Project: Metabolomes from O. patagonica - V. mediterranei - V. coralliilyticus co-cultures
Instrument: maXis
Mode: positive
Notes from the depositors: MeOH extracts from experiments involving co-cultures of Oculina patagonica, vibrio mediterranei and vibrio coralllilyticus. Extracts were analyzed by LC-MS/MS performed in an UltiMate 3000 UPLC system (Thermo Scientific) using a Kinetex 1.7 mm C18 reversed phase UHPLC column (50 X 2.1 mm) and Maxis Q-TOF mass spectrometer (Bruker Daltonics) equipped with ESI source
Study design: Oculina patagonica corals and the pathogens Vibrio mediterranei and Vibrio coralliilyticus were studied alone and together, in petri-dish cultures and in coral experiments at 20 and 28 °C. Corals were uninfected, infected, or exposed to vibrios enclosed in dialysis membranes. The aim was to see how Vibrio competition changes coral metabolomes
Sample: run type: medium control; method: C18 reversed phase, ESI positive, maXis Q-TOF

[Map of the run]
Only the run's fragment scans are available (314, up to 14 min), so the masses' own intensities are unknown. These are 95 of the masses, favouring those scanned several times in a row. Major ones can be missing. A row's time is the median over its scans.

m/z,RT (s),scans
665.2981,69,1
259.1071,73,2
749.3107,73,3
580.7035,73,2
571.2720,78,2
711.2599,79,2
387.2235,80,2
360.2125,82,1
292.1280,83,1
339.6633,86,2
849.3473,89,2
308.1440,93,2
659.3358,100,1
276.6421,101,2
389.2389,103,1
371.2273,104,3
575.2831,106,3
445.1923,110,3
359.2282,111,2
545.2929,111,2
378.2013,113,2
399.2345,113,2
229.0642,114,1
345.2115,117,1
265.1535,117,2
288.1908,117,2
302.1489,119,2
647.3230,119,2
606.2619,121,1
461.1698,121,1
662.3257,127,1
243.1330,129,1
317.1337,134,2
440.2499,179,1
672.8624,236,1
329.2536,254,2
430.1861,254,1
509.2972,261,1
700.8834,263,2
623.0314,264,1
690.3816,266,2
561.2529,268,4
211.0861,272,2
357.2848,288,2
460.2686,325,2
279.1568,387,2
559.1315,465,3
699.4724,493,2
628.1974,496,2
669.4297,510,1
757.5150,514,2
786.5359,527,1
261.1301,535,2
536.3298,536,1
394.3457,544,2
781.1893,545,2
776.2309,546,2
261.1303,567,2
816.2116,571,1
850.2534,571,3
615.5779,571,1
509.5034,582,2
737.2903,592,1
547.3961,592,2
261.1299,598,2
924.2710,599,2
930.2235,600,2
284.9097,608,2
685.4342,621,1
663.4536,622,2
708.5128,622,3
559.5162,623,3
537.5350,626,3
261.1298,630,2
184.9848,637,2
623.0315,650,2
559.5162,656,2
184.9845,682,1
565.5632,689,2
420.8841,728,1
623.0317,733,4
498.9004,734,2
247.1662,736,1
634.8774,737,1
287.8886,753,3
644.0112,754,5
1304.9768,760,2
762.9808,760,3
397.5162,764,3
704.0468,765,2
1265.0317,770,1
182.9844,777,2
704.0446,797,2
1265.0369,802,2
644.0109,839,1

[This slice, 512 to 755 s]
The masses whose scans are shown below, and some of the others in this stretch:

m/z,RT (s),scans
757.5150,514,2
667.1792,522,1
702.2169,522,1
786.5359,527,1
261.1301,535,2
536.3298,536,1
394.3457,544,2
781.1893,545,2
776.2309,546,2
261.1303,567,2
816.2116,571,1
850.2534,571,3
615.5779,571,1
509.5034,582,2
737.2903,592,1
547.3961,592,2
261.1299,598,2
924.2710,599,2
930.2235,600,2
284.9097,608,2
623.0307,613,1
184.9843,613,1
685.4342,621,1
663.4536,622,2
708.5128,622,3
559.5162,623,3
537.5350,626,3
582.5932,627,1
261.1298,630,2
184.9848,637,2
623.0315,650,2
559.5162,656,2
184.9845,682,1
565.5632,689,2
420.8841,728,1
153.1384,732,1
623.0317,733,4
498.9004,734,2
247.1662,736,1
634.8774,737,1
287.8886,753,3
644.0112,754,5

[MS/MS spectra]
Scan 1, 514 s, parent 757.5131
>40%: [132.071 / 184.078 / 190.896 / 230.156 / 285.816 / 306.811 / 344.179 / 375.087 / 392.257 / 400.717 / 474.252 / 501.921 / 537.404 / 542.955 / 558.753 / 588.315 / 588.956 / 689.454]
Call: Tentatively the lipid LPS 34:5 (C40H70NO9P, [M+NH4]+).

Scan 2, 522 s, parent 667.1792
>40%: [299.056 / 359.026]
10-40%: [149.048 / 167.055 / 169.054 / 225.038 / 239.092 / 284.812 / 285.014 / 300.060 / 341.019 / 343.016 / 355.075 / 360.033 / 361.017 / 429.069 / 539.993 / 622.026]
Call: Likely siloxane background ion. A better scan would help confirm this.

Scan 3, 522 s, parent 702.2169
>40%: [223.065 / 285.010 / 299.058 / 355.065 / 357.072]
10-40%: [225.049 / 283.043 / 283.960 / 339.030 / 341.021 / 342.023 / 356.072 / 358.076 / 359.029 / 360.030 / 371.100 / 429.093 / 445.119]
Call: Likely siloxane background ion. A better scan would help confirm this.

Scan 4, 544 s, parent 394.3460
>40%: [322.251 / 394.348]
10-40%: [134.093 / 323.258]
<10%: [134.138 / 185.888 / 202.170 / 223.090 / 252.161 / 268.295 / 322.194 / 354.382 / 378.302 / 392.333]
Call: Composition C28H44N+; not identified further. A better scan would help confirm this.

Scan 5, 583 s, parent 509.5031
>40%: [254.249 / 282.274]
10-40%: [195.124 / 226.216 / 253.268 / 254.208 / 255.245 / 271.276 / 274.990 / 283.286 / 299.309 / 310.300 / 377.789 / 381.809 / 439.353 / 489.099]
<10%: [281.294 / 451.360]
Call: Composition C32H65N2O2+; not identified further. A better scan would help confirm this.

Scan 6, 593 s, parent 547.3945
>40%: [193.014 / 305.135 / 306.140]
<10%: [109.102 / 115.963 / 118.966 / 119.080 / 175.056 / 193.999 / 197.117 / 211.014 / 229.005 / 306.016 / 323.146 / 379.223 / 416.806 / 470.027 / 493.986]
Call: Composition C33H55O6+; not identified further. A better scan would help confirm this.

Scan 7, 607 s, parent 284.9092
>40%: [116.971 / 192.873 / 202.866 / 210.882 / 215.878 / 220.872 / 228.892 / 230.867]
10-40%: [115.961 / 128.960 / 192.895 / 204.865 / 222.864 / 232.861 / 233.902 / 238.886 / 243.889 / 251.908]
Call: Likely inorganic or metal-containing ion. A better scan would help confirm this.

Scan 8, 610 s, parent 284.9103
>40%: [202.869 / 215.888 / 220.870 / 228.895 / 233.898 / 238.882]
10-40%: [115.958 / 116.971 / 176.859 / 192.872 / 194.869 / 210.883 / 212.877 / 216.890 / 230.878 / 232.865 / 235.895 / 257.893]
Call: Likely inorganic or metal-containing ion. A better scan would help confirm this.

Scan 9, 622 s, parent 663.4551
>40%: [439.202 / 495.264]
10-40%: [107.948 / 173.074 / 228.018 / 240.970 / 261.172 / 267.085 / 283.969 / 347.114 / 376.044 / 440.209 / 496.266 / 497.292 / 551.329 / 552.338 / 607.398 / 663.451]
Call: C42H64O4P+; most likely C42H63O4P as [M+H]+. No structure assigned.

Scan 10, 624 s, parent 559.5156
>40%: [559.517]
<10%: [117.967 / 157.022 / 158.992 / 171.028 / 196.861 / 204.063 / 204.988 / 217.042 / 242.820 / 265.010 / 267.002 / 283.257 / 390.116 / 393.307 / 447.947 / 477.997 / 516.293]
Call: Tentative composition C34H68N2NaO2+. This ion alone may not settle the call.

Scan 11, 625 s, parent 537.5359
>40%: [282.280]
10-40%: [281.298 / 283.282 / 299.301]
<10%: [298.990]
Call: [M+H]+ of C34H68N2O2; a weak lead is N-[2-(hexadecanoylamino)ethyl]hexadecanamide, CCCCCCCCCCCCCCCC(=O)NCCNC(=O)CCCCCCCCCCCCCCC or something close to it. Class: Fatty Acyls. A better scan would help confirm this.
Annotated peaks: 282.280 = C18H36NO+

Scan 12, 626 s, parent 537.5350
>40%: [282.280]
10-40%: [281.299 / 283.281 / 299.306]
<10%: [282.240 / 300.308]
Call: [M+H]+ of C34H68N2O2; a weak lead is N-[2-(hexadecanoylamino)ethyl]hexadecanamide, CCCCCCCCCCCCCCCC(=O)NCCNC(=O)CCCCCCCCCCCCCCC or something close to it. Class: Fatty Acyls. A better scan would help confirm this.
Annotated peaks: 282.280 = C18H36NO+ | 299.306 = C18H39N2O+

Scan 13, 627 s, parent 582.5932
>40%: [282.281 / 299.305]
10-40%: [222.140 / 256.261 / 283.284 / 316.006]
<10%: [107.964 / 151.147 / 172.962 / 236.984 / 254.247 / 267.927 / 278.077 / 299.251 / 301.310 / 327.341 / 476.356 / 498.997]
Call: [M+NH4]+ of C36H72N2O2; a weak lead is N-[2-(hexadecanoylamino)ethyl]octadecanamide, CCCCCCCCCCCCCCCCCC(=O)NCCNC(=O)CCCCCCCCCCCCCCC or something close to it. A better scan would help confirm this.
Annotated peaks: 151.147 = C11H19+ | 254.247 = C16H32NO+ | 282.281 = C18H36NO+ | 299.305 = C18H39N2O+

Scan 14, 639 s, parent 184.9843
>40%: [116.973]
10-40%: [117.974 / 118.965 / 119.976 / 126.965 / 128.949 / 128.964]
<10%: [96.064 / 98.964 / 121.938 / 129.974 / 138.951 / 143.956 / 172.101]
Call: Likely inorganic or metal-containing ion.

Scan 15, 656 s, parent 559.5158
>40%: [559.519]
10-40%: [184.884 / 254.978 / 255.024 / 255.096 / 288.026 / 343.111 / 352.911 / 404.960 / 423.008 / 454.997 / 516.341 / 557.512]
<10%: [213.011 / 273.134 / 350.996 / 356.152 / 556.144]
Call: Tentative composition C34H68N2NaO2+. This ion alone may not settle the call. Much of the strong signal is not assigned to this ion.

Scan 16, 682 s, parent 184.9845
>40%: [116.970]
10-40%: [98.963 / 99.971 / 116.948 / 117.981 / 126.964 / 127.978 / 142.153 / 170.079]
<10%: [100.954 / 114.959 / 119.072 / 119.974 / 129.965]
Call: Likely inorganic or metal-containing ion.

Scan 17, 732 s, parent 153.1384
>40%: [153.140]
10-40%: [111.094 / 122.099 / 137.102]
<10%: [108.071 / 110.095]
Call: Composition C9H17N2+; not identified further.

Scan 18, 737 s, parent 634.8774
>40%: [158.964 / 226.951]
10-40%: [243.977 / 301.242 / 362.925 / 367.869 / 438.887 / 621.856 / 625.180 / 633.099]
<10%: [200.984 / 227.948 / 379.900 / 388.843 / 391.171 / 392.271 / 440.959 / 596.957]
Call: Likely salt cluster ion. A better scan would help confirm this.

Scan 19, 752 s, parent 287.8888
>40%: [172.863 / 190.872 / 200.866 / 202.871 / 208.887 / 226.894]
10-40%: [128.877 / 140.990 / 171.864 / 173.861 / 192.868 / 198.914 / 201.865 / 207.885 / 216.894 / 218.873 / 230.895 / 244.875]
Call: Tentative composition C4H5Cl2KNO5S+. A better scan would help confirm this. Much of the strong signal is not assigned to this ion.

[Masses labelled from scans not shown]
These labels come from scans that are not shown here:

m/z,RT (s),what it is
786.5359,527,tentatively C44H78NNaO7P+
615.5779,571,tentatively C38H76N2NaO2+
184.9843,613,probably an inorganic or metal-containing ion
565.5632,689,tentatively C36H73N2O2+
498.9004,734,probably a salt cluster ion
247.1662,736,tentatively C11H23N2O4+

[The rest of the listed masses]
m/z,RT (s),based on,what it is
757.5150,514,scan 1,"tentatively LPS 34:5, C40H70NO9P [M+NH4]+"
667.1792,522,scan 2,probably a siloxane background ion
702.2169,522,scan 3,probably a siloxane background ion
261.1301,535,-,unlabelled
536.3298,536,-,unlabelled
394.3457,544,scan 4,probably C28H44N+
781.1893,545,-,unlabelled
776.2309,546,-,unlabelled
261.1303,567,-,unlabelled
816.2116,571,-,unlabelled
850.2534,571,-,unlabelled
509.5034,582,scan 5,probably C32H65N2O2+
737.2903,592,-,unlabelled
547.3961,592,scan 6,probably C33H55O6+
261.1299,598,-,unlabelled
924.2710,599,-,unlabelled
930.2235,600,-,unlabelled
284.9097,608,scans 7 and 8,probably an inorganic or metal-containing ion
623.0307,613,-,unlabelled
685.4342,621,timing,probably [M+Na]+ of the molecule that gives 663.4536 (C42H63O4P)
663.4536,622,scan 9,probably C42H63O4P [M+H]+
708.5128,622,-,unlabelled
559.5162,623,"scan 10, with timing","probably [M+Na]+ of the molecule that gives 537.5350 (tentatively N-[2-(hexadecanoylamino)ethyl]hexadecanamide or an isomer), usually a lab contaminant"
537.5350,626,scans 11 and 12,"tentatively N-[2-(hexadecanoylamino)ethyl]hexadecanamide or an isomer, C34H68N2O2 [M+H]+, usually a lab contaminant"
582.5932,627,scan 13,"tentatively N-[2-(hexadecanoylamino)ethyl]octadecanamide or an isomer, C36H72N2O2 [M+NH4]+, usually a lab contaminant"
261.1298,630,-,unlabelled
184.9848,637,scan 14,probably an inorganic or metal-containing ion
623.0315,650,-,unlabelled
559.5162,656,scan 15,tentatively C34H68N2NaO2+ (the spectrum may be mixed)
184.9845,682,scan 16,probably an inorganic or metal-containing ion
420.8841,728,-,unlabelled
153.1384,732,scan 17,probably C9H17N2+
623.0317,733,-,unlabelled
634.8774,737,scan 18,probably a salt cluster ion
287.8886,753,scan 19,tentatively C4H5Cl2KNO5S+ (the spectrum may be mixed)
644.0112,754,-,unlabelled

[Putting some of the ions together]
- At 622 s, 2 masses probably come from one molecule, C42H63O4P: 663.4536 [M+H]+ and 685.4342 [M+Na]+.
- At 626 s, 2 masses probably come from one molecule, tentatively N-[2-(hexadecanoylamino)ethyl]hexadecanamide or an isomer (C34H68N2O2), usually a lab contaminant: 537.5350 [M+H]+ and 559.5162 [M+Na]+.